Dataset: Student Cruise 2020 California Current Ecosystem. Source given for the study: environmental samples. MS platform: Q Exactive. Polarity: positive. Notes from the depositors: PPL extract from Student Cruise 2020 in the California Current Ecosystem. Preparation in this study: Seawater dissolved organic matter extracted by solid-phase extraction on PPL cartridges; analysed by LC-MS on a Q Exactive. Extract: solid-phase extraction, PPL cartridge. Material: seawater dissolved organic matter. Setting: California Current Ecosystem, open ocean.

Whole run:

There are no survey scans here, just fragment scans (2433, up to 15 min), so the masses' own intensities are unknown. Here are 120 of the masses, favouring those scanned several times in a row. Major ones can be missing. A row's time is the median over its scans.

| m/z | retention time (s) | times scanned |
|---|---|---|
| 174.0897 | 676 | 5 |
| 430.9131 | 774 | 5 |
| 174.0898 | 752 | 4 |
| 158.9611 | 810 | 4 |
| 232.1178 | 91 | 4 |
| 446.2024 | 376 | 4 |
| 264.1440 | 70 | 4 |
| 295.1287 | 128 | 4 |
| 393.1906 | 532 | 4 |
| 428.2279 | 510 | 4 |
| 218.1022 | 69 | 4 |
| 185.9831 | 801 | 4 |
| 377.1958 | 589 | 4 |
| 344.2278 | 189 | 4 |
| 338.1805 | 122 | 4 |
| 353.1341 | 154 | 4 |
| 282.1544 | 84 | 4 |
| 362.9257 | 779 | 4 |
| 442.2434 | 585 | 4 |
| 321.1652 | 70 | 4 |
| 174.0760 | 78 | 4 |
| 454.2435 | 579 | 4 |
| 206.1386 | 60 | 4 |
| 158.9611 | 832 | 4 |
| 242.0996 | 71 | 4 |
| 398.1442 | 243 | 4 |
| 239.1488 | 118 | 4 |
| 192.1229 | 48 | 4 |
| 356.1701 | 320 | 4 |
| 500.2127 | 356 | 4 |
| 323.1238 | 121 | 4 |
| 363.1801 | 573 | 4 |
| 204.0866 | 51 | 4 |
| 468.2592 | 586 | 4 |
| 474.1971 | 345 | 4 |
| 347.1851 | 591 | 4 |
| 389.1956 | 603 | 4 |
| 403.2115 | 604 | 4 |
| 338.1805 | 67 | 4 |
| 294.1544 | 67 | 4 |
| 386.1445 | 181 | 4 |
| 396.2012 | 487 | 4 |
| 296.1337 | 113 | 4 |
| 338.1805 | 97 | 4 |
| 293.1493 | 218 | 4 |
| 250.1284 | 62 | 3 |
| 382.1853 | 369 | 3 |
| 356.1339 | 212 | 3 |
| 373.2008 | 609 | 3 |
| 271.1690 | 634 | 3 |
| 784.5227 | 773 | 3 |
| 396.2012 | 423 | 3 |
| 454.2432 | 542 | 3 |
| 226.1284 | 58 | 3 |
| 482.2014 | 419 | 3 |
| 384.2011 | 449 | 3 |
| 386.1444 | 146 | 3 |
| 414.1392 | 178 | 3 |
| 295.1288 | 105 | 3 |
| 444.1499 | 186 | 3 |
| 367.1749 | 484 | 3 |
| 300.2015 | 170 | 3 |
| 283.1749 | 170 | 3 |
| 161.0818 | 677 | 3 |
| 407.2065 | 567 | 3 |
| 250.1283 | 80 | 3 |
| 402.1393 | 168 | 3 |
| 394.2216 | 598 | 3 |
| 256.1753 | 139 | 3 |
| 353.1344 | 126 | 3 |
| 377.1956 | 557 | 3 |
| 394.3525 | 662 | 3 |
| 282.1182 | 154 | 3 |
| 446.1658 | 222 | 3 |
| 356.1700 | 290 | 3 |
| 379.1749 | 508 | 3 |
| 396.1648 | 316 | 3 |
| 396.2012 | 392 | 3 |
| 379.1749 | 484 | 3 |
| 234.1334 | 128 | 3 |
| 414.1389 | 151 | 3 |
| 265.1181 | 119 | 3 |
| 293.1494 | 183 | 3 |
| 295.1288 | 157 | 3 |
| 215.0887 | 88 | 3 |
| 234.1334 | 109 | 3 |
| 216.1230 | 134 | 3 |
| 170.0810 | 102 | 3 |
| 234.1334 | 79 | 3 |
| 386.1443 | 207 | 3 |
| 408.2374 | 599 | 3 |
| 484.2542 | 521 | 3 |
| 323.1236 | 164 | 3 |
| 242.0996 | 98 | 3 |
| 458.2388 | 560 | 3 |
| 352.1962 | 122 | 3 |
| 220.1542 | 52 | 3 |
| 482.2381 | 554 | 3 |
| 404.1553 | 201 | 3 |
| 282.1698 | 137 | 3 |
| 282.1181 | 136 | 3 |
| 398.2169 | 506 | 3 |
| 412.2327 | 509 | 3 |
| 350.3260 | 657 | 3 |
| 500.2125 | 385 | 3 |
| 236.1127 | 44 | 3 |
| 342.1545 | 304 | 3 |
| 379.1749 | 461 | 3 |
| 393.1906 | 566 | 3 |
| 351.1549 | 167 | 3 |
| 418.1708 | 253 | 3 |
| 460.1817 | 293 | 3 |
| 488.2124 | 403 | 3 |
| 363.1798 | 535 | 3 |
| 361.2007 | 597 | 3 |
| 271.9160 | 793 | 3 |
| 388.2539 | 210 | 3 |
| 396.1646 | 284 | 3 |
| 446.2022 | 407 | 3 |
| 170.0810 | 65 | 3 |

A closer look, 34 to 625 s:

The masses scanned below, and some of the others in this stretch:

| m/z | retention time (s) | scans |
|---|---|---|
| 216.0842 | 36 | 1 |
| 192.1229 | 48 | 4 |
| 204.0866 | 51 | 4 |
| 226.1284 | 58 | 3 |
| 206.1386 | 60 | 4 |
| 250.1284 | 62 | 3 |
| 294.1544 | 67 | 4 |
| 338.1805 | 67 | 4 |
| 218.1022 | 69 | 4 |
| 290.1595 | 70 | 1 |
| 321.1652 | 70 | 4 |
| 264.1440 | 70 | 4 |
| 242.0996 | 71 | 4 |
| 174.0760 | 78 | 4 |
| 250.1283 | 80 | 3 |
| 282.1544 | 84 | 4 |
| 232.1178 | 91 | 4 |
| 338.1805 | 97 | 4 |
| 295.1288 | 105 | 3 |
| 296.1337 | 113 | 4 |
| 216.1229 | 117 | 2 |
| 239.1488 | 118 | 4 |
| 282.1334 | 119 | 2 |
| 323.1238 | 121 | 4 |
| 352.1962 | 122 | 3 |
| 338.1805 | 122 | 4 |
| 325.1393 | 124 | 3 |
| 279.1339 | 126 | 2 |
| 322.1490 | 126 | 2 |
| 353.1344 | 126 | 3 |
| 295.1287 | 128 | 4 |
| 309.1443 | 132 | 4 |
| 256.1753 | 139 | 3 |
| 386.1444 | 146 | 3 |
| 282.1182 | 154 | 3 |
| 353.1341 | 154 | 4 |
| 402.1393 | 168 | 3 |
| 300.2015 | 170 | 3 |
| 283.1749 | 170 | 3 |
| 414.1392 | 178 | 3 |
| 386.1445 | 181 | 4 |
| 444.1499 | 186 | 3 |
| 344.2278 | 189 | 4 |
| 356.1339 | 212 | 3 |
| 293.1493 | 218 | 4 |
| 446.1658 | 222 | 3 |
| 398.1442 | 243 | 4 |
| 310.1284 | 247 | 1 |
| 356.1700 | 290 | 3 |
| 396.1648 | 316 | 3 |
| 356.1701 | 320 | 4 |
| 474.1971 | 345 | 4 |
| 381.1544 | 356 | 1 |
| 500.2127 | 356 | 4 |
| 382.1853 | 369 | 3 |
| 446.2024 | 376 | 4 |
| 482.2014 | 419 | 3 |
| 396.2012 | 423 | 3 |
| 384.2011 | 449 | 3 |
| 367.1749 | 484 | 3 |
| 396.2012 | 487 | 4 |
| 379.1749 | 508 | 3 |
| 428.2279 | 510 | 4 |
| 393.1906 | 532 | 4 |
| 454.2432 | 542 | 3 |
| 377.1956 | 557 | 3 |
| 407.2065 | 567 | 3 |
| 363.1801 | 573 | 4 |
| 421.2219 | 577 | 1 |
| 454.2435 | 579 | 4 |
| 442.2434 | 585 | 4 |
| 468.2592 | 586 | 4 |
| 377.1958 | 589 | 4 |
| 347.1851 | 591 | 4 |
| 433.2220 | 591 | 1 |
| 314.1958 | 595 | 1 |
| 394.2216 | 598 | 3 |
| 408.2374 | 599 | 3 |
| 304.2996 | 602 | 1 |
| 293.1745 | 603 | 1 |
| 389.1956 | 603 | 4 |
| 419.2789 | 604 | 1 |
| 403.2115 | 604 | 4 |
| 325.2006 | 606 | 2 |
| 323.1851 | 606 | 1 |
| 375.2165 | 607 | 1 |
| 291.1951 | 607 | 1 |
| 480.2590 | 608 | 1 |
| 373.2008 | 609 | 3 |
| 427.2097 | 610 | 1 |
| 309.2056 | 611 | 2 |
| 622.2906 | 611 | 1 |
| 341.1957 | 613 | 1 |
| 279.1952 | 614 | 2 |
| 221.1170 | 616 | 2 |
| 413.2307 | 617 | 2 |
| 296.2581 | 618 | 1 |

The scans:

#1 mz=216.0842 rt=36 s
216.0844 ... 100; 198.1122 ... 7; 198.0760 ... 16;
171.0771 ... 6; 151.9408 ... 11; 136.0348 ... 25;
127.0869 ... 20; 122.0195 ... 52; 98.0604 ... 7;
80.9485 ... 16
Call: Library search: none. Formula: undetermined. Fragments with one fitting formula: 171.0771 C7H11N2O3+.

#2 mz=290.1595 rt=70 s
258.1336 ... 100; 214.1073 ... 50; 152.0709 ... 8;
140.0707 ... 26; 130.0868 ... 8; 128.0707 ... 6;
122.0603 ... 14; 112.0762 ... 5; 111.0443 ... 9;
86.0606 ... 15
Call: Ion C13H24NO6+, likely [M+H]+ of C13H23NO6; structure open. (p = 0.87).
Peak formulas, by exact mass:
86.0606 C4H8NO+
111.0443 C6H7O2+ loss of C7H17NO4
112.0762 C6H10NO+ loss of C7H14O5
122.0603 C7H8NO+
128.0707 C6H10NO2+ loss of C7H14O4
130.0868 C6H12NO2+ loss of C7H12O4
140.0707 C7H10NO2+ loss of C6H14O4
152.0709 C8H10NO2+
214.1073 C10H16NO4+ loss of C3H8O2
258.1336 C12H20NO5+ loss of CH4O

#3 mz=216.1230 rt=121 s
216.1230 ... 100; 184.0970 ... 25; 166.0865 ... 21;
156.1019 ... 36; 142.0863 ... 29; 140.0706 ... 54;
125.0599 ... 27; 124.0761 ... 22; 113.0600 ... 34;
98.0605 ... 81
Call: Ion formula C10H18NO4+; adduct and structure open. (p = 1.00).
Peak formulas, by exact mass:
98.0605 C5H8NO+ loss of C5H10O3
113.0600 C6H9O2+ loss of C4H9NO2
124.0761 C7H10NO+ loss of C3H8O3
125.0599 C7H9O2+ loss of C3H9NO2
140.0706 C7H10NO2+ loss of C3H8O2
142.0863 C7H12NO2+ loss of C3H6O2
156.1019 C8H14NO2+ loss of C2H4O2
166.0865 C9H12NO2+
184.0970 C9H14NO3+ loss of CH4O
216.1230 precursor

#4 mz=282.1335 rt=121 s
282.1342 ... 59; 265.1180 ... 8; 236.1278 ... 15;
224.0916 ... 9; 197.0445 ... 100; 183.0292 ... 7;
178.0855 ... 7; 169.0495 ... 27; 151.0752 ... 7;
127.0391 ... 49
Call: Ion formula C14H20NO5+; adduct and structure open. (p = 1.00).
Peak formulas, by exact mass:
127.0391 C6H7O3+ loss of C8H13NO2
151.0752 C9H11O2+ loss of C5H9NO3
169.0495 C8H9O4+ loss of C6H11NO
183.0292 C8H7O5+ loss of C6H13N
197.0445 C9H9O5+ loss of C5H11N
224.0916 C11H14NO4+ loss of C3H6O
282.1342 precursor

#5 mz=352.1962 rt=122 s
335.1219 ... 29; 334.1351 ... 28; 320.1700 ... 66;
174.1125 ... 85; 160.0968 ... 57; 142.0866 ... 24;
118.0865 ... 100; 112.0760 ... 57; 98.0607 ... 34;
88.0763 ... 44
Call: Ion C15H30NO8+, likely [M+H]+ of C15H29NO8; structure open. (p = 0.97). Likely class: Organooxygen compounds.
Peak formulas, by exact mass:
88.0763 C4H10NO+
98.0607 C5H8NO+
112.0760 C6H10NO+
118.0865 C5H12NO2+
142.0866 C7H12NO2+
160.0968 C7H14NO3+ loss of C8H16O5
174.1125 C8H16NO3+ loss of C7H14O5

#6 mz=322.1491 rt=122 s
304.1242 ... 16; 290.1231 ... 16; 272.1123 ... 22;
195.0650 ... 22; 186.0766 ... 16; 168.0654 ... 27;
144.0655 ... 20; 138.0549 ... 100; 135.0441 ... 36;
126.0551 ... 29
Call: Ion C13H24NO8+, likely [M+H]+ of C13H23NO8; structure open. (p = 0.97). Likely class: Organooxygen compounds.
Peak formulas, by exact mass:
126.0551 C6H8NO2+ loss of C7H16O6
135.0441 C8H7O2+
138.0549 C7H8NO2+
144.0655 C6H10NO3+ loss of C7H14O5
168.0654 C8H10NO3+
186.0766 C8H12NO4+ loss of C5H12O4
195.0650 C10H11O4+

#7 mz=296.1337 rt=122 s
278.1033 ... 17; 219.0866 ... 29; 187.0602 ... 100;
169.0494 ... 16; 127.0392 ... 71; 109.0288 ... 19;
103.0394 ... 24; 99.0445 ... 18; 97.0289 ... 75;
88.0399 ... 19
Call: Ion C11H22NO8+, likely [M+NH4]+ of C11H18O8; structure open. (p = 0.96).
Peak formulas, by exact mass:
97.0289 C5H5O2+
99.0445 C5H7O2+ loss of C6H15NO6
103.0394 C4H7O3+ loss of C7H15NO5
109.0288 C6H5O2+
127.0392 C6H7O3+
169.0494 C8H9O4+
187.0602 C8H11O5+
219.0866 C9H15O6+ loss of C2H7NO2

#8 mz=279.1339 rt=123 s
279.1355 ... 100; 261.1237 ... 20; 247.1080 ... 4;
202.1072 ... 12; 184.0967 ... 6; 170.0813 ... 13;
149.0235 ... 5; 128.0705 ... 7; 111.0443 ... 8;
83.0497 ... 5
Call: Ion formula C14H19N2O4+; adduct and structure open. (p = 0.91).
Peak formulas, by exact mass:
83.0497 C5H7O+ loss of C9H12N2O3
111.0443 C6H7O2+ loss of C8H12N2O2
128.0705 C6H10NO2+ loss of C8H9NO2
149.0235 C8H5O3+ loss of C6H14N2O
170.0813 C8H12NO3+ loss of C6H7NO
184.0967 C9H14NO3+ loss of C5H5NO
202.1072 C9H16NO4+ loss of C5H3N
247.1080 C13H15N2O3+ loss of CH4O
261.1237 C14H17N2O3+ loss of H2O
279.1355 precursor

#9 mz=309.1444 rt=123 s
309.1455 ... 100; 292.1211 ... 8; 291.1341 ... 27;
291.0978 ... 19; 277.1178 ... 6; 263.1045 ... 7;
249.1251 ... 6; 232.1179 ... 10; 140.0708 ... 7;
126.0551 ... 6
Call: Ion formula C15H21N2O5+; adduct and structure open. (p = 0.99).
Peak formulas, by exact mass:
126.0551 C6H8NO2+ loss of C9H13NO3
140.0708 C7H10NO2+ loss of C8H11NO3
232.1179 C10H18NO5+ loss of C5H3N
291.1341 C15H19N2O4+ loss of H2O
309.1455 precursor

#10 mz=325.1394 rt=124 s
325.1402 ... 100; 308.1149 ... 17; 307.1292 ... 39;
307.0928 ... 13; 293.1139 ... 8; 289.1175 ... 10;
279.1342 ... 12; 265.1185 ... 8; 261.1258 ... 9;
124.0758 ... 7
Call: Ion formula C15H21N2O6+; adduct and structure open. (p = 0.99).
Peak formulas, by exact mass:
124.0758 C7H10NO+
265.1185 C13H17N2O4+ loss of C2H4O2
279.1342 C14H19N2O4+ loss of CH2O2
293.1139 C14H17N2O5+ loss of CH4O
307.1292 C15H19N2O5+ loss of H2O
308.1149 C15H18NO6+ loss of NH3
325.1402 precursor

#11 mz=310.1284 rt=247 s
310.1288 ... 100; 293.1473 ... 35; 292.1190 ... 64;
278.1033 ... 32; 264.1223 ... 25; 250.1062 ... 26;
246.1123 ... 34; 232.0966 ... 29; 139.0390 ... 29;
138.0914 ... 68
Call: Ion formula C15H20NO6+; adduct and structure open. (p = 1.00).
Peak formulas, by exact mass:
138.0914 C8H12NO+ loss of C7H8O5
139.0390 C7H7O3+ loss of C8H13NO3
232.0966 C13H14NO3+ loss of C2H6O3
246.1123 C14H16NO3+ loss of CH2O2 + H2O
278.1033 C14H16NO5+ loss of CH4O
292.1190 C15H18NO5+ loss of H2O
310.1288 precursor

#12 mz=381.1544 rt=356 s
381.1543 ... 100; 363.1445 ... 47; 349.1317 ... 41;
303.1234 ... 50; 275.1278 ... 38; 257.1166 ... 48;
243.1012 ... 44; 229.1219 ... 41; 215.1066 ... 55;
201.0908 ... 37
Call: Ion C19H25O8+, likely [M+H]+ of C19H24O8; structure open. (p = 0.91).
Peak formulas, by exact mass:
201.0908 C13H13O2+ loss of C6H12O6
215.1066 C14H15O2+ loss of C5H10O6
275.1278 C16H19O4+ loss of C3H6O4
303.1234 C17H19O5+ loss of C2H6O3
363.1445 C19H23O7+ loss of H2O
381.1543 precursor

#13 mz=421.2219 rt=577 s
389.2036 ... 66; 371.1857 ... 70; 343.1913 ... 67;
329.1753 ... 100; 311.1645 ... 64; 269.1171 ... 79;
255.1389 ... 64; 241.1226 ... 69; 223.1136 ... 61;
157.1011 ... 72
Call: Best ion formula, uncertain: C23H33O7+. (p = 0.56).
Peak formulas, by exact mass:
157.1011 C12H13+
241.1226 C16H17O2+ loss of C7H16O5
255.1389 C17H19O2+ loss of C6H14O5
311.1645 C20H23O3+
329.1753 C20H25O4+ loss of C3H8O3
343.1913 C21H27O4+ loss of C2H6O3
371.1857 C22H27O5+

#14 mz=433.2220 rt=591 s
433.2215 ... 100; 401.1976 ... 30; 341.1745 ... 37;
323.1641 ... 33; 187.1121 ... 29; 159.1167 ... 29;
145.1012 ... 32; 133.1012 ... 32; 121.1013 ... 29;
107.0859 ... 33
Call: Ion formula C24H33O7+; adduct and structure open. (p = 1.00).
Peak formulas, by exact mass:
107.0859 C8H11+
121.1013 C9H13+
133.1012 C10H13+
145.1012 C11H13+
159.1167 C12H15+
187.1121 C13H15O+
323.1641 C21H23O3+
341.1745 C21H25O4+ loss of C3H8O3
401.1976 C23H29O6+ loss of CH4O
433.2215 precursor

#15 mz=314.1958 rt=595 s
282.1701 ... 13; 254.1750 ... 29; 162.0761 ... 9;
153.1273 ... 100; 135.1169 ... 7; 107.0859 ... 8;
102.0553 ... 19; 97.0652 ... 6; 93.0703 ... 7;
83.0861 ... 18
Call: Ion formula C16H28NO5+; adduct and structure open. (p = 0.97). Likely class: Carboxylic acids and derivatives.
Peak formulas, by exact mass:
83.0861 C6H11+
93.0703 C7H9+
97.0652 C6H9O+
102.0553 C4H8NO2+
107.0859 C8H11+
135.1169 C10H15+ loss of C6H13NO5
153.1273 C10H17O+ loss of C6H11NO4
162.0761 C6H12NO4+ loss of C10H16O
254.1750 C14H24NO3+ loss of C2H4O2
282.1701 C15H24NO4+ loss of CH4O

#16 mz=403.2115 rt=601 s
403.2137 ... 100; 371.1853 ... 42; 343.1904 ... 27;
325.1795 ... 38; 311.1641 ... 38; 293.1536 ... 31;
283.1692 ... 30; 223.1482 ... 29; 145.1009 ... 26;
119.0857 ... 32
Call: Ion formula C23H31O6+; adduct and structure open. (p = 1.00).
Peak formulas, by exact mass:
119.0857 C9H11+
145.1009 C11H13+
223.1482 C17H19+ loss of C6H12O6
283.1692 C19H23O2+ loss of C4H8O4
293.1536 C20H21O2+
311.1641 C20H23O3+ loss of C3H8O3
343.1904 C21H27O4+ loss of C2H4O2
371.1853 C22H27O5+ loss of CH4O
403.2137 precursor

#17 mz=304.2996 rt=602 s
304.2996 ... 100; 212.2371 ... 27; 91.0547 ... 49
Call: Benzododecinium, CCCCCCCCCCCC[N+](C)(C)Cc1ccccc1 or a close isomer (C21H38N, [M]+). (p = 0.97). Likely class: Benzene and substituted derivatives.
Peak formulas, by exact mass:
91.0547 C7H7+
212.2371 C14H30N+ loss of C7H8
304.2996 precursor

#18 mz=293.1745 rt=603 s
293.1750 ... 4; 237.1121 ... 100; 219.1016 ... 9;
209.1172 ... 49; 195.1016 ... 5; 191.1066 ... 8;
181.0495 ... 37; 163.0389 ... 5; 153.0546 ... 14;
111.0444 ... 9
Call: Ion C17H25O4+, likely [M+H]+ of C17H24O4; structure open. (p = 0.84).
Peak formulas, by exact mass:
111.0444 C6H7O2+ loss of C11H18O2
153.0546 C8H9O3+ loss of C9H16O
163.0389 C9H7O3+ loss of C8H18O
181.0495 C9H9O4+ loss of C8H16
191.1066 C12H15O2+ loss of C5H10O2
195.1016 C11H15O3+ loss of C6H10O
209.1172 C12H17O3+ loss of C5H8O
219.1016 C13H15O3+ loss of C4H10O
237.1121 C13H17O4+ loss of C4H8
293.1750 precursor

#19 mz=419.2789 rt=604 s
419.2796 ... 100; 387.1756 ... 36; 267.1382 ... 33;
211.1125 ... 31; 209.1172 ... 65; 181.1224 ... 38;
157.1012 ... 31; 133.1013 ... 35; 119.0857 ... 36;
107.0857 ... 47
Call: Best ion formula, uncertain: C25H39O5+. (p = 0.85).
Peak formulas, by exact mass:
107.0857 C8H11+
119.0857 C9H11+
133.1013 C10H13+
157.1012 C12H13+
181.1224 C11H17O2+
209.1172 C12H17O3+
211.1125 C15H15O+
419.2796 precursor

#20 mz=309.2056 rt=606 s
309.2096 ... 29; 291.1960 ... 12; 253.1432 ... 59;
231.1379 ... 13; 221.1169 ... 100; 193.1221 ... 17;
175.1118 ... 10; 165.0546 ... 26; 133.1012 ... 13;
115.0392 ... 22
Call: Ion C18H29O4+, likely [M+H]+ of C18H28O4; structure open. (p = 0.87).
Peak formulas, by exact mass:
115.0392 C5H7O3+ loss of C13H22O
133.1012 C10H13+ loss of C8H16O4
165.0546 C9H9O3+ loss of C9H20O
175.1118 C12H15O+ loss of C6H14O3
193.1221 C12H17O2+ loss of C6H12O2
221.1169 C13H17O3+ loss of C5H12O
231.1379 C15H19O2+
253.1432 C14H21O4+ loss of C4H8
291.1960 C18H27O3+ loss of H2O
309.2096 precursor

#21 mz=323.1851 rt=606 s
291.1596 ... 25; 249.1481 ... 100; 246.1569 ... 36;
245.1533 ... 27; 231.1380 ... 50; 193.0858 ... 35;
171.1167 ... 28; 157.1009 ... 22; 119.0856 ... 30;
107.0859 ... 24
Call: Ion formula C18H27O5+; adduct and structure open. (p = 0.99).
Peak formulas, by exact mass:
107.0859 C8H11+
119.0856 C9H11+
157.1009 C12H13+ loss of C6H14O5
171.1167 C13H15+ loss of C5H12O5
193.0858 C11H13O3+ loss of C7H14O2
231.1380 C15H19O2+ loss of C3H8O3
291.1596 C17H23O4+ loss of CH4O

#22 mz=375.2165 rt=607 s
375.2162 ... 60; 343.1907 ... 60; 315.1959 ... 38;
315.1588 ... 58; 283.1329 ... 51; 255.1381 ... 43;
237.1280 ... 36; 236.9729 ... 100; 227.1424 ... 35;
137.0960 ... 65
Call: Ion formula C22H31O5+; adduct and structure open. (p = 1.00).
Peak formulas, by exact mass:
137.0960 C9H13O+
255.1381 C17H19O2+ loss of C5H12O3
315.1588 C19H23O4+ loss of C3H8O
315.1959 C20H27O3+ loss of C2H4O2
343.1907 C21H27O4+ loss of CH4O
375.2162 precursor

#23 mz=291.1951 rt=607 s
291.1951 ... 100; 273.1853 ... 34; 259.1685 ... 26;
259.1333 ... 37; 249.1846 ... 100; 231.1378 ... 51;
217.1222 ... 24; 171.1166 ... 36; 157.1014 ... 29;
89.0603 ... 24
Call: Appears at about the same time as scan 20, and together they fit one molecule, C18H28O4, as [M+H]+ there and [M+H-H2O]+ here. So this ion is probably C18H27O3+.
Peak formulas, by exact mass:
157.1014 C12H13+ loss of C6H14O3
171.1166 C13H15+ loss of C5H12O3
217.1222 C14H17O2+ loss of C4H10O
231.1378 C15H19O2+ loss of C3H8O
273.1853 C18H25O2+ loss of H2O
291.1951 precursor

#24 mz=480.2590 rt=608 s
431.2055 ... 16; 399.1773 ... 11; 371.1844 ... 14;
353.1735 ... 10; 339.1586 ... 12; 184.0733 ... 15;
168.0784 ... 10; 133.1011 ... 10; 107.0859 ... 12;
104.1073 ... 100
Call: Best ion formula, uncertain: C25H38NO8+. A better scan would help confirm this. (p = 0.83).
Peak formulas, by exact mass:
107.0859 C8H11+
133.1011 C10H13+

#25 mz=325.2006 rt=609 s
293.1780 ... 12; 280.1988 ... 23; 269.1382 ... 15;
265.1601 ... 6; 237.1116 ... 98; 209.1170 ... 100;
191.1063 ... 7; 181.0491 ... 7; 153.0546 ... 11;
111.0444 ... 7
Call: Ion C18H29O5+, likely [M+H]+ of C18H28O5; structure open.

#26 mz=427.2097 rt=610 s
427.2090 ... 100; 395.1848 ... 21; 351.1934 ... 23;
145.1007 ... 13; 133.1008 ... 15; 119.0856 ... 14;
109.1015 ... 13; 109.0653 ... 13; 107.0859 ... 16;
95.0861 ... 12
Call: Best ion formula, uncertain: C23H32NaO6+. This ion alone may not settle the call. (p = 0.78).
Peak formulas, by exact mass:
95.0861 C7H11+
107.0859 C8H11+
109.0653 C7H9O+
109.1015 C8H13+
119.0856 C9H11+
133.1008 C10H13+
145.1007 C11H13+
351.1934 C21H28NaO3+ loss of C2H4O3
395.1848 C22H28NaO5+ loss of CH4O
427.2090 precursor

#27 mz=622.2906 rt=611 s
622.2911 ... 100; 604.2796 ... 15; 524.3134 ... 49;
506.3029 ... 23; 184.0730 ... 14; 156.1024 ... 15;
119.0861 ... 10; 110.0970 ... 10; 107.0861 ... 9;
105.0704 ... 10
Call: Level 4: C28H49NO10P2 | [M+H]+.
Peak formulas, by exact mass:
105.0704 C8H9+
107.0861 C8H11+
110.0970 C7H12N+
119.0861 C9H11+
156.1024 C8H14NO2+
184.0730 C5H15NO4P+
524.3134 C28H47NO6P+ loss of H3PO4
604.2796 C28H48NO9P2+ loss of H2O
622.2911 precursor

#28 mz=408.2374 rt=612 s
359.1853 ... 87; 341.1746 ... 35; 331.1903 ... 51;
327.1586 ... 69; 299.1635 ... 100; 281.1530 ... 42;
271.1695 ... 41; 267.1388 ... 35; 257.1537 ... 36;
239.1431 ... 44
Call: Ion C22H34NO6+, likely [M+NH4]+ of C22H30O6; structure open. (p = 0.99).
Peak formulas, by exact mass:
257.1537 C17H21O2+ loss of C5H13NO4
271.1695 C18H23O2+ loss of C4H11NO4
331.1903 C20H27O4+ loss of C2H7NO2
341.1746 C21H25O4+
359.1853 C21H27O5+

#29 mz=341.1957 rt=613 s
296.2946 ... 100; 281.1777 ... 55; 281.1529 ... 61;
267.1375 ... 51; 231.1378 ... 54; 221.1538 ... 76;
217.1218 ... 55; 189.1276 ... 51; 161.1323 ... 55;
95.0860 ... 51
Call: Best ion formula, uncertain: C18H29O6+. (p = 0.52).
Peak formulas, by exact mass:
95.0860 C7H11+
161.1323 C12H17+ loss of C6H12O6
189.1276 C13H17O+ loss of C5H12O5
221.1538 C14H21O2+ loss of C4H8O4
231.1378 C15H19O2+

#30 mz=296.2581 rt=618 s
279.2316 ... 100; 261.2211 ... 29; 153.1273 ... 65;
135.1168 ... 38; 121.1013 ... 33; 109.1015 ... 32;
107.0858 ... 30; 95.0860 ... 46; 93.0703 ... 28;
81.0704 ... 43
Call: Ion formula C18H34NO2+; adduct and structure open. (p = 1.00).
Peak formulas, by exact mass:
81.0704 C6H9+
93.0703 C7H9+
95.0860 C7H11+
107.0858 C8H11+ loss of C10H23NO2
109.1015 C8H13+ loss of C10H21NO2
121.1013 C9H13+ loss of C9H21NO2
135.1168 C10H15+ loss of C8H19NO2
153.1273 C10H17O+ loss of C8H17NO
261.2211 C18H29O+ loss of H2O + NH3

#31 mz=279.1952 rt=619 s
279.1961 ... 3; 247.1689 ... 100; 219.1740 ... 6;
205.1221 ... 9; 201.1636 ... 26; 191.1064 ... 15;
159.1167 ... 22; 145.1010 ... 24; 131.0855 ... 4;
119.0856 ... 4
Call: Ion formula C17H27O3+; adduct and structure open.

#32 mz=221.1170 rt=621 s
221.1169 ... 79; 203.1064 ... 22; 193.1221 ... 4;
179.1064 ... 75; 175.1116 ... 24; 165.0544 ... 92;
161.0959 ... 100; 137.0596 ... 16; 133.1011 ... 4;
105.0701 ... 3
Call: Ion C13H17O3+, likely [M+H]+ of C13H16O3; structure open. (p = 0.82).
Candidates for C13H16O3 [M+H]+, with the chance of each:
0.29 CC(=O)C=CC12OC1(C)C=CC(=O)C2(C)C
0.05 7-tert-butyl-1-oxaspiro[4.5]deca-6,9-diene-2,8-dione, CC(C)(C)C1=CC2(C=CC1=O)CCC(=O)O2
0.66 not listed
Peak formulas, by exact mass:
137.0596 C8H9O2+ loss of C5H8O
161.0959 C11H13O+ loss of C2H4O2
165.0544 C9H9O3+ loss of C4H8
175.1116 C12H15O+ loss of CH2O2
179.1064 C11H15O2+ loss of C2H2O
193.1221 C12H17O2+ loss of CO
203.1064 C13H15O2+ loss of H2O
221.1169 precursor

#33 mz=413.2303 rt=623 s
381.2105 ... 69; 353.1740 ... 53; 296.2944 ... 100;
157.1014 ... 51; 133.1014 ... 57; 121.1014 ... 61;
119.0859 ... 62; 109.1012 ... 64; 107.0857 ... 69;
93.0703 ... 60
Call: Best ion formula, uncertain: C25H33O5+. This ion alone may not settle the call. (p = 0.69).
Peak formulas, by exact mass:
93.0703 C7H9+
107.0857 C8H11+
109.1012 C8H13+
119.0859 C9H11+
121.1014 C9H13+
133.1014 C10H13+
157.1014 C12H13+

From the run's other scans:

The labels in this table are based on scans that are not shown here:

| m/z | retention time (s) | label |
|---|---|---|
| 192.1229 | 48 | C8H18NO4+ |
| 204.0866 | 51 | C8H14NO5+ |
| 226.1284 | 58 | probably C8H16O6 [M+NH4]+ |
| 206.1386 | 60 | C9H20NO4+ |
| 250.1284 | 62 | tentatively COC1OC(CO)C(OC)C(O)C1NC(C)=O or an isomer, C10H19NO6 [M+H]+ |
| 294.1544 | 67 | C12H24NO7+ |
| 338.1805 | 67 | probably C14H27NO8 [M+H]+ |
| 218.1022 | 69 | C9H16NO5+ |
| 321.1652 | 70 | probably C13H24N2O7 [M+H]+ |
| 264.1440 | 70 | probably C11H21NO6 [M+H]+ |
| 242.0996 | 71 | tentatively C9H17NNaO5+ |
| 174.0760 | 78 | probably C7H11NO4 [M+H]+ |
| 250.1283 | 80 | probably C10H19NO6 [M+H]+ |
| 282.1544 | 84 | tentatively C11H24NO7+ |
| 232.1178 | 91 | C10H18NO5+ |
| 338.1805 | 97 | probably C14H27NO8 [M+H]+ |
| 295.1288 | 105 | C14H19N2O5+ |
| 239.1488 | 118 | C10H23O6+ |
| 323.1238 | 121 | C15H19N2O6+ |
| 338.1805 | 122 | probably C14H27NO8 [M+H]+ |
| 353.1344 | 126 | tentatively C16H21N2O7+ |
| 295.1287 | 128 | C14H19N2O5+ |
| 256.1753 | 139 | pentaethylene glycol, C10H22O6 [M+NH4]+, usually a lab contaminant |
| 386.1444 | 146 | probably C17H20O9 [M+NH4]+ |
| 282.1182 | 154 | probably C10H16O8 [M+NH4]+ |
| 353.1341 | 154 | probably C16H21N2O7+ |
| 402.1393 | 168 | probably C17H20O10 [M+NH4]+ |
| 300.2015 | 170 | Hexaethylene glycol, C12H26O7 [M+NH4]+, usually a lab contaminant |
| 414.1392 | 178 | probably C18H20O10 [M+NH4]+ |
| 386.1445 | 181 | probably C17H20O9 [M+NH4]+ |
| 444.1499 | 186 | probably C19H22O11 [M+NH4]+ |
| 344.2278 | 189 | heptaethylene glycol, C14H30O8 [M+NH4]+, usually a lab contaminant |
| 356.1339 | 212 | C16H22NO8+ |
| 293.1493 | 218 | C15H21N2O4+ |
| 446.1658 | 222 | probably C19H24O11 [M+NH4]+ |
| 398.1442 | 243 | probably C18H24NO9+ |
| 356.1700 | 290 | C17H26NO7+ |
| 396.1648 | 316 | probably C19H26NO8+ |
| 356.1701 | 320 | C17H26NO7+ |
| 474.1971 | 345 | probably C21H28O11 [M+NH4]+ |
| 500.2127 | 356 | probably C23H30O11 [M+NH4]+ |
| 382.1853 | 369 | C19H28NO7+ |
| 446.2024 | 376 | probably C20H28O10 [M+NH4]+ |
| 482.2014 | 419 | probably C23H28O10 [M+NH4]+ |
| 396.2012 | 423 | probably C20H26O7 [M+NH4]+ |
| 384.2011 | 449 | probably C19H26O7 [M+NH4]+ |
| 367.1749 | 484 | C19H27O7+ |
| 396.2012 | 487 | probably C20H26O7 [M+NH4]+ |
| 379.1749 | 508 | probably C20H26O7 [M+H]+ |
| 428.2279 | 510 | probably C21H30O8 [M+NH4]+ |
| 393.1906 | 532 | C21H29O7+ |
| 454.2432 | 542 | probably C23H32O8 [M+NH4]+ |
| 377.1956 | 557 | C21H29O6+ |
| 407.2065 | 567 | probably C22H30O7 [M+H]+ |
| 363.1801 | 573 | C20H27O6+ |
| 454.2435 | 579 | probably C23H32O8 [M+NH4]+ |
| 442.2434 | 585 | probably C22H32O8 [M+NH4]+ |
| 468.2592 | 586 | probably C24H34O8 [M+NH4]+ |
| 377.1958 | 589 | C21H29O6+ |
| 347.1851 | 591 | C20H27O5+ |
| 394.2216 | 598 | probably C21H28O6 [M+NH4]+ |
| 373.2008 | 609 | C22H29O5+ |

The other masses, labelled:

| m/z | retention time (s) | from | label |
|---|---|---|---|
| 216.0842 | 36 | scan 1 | unassigned |
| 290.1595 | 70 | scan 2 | probably C13H23NO6 [M+H]+ |
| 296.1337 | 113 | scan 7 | probably C11H18O8 [M+NH4]+ |
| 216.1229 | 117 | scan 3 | C10H18NO4+ |
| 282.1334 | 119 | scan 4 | C14H20NO5+ |
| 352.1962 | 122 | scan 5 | probably C15H29NO8 [M+H]+ |
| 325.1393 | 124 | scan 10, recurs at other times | C15H21N2O6+ (perhaps background, or a peak's tail) |
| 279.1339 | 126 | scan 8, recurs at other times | C14H19N2O4+ (perhaps background, or a peak's tail) |
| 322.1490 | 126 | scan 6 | probably C13H23NO8 [M+H]+ |
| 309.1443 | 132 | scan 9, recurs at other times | C15H21N2O5+ (perhaps background, or a peak's tail) |
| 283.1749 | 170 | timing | probably [M+H]+ of the molecule that gives 300.2015 (Hexaethylene glycol), usually a lab contaminant |
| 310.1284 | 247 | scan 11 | C15H20NO6+ |
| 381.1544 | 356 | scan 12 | probably C19H24O8 [M+H]+ |
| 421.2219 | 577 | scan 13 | tentatively C23H33O7+ |
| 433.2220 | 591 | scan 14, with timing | probably [M+H-H2O]+ of the molecule that gives 468.2592 (C24H34O8) |
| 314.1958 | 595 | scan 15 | C16H28NO5+ |
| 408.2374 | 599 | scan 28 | probably C22H30O6 [M+NH4]+ |
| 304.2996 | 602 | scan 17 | Benzododecinium or an isomer, C21H38N [M]+, usually a lab contaminant |
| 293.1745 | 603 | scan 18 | probably C17H24O4 [M+H]+ |
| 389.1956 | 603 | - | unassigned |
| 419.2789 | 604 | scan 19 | tentatively C25H39O5+ |
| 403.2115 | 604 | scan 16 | C23H31O6+ |
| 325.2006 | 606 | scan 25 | probably C18H28O5 [M+H]+ |
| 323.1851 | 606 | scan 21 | C18H27O5+ |
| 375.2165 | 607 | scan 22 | C22H31O5+ |
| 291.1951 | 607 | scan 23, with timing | probably [M+H-H2O]+ of the molecule that gives 309.2056 (C18H28O4) |
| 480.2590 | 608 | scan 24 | tentatively C25H38NO8+ |
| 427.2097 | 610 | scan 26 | tentatively C23H32NaO6+ |
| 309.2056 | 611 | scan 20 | probably C18H28O4 [M+H]+ |
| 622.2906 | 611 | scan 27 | probably C28H49NO10P2 [M+H]+ |
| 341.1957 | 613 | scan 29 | tentatively C18H29O6+ |
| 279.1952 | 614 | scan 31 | probably C17H27O3+ |
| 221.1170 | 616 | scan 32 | probably C13H16O3 [M+H]+ |
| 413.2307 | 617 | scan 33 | tentatively C25H33O5+ |
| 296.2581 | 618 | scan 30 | C18H34NO2+ |

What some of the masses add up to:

- At 170 s, 2 masses probably come from one molecule, Hexaethylene glycol (C12H26O7), usually a lab contaminant: 300.2015 [M+NH4]+ and 283.1749 [M+H]+.
- At 586 s, 2 masses probably come from one molecule, C24H34O8: 468.2592 [M+NH4]+ and 433.2220 [M+H-H2O]+.
- At 611 s, 2 masses probably come from one molecule, C18H28O4: 309.2056 [M+H]+ and 291.1951 [M+H-H2O]+.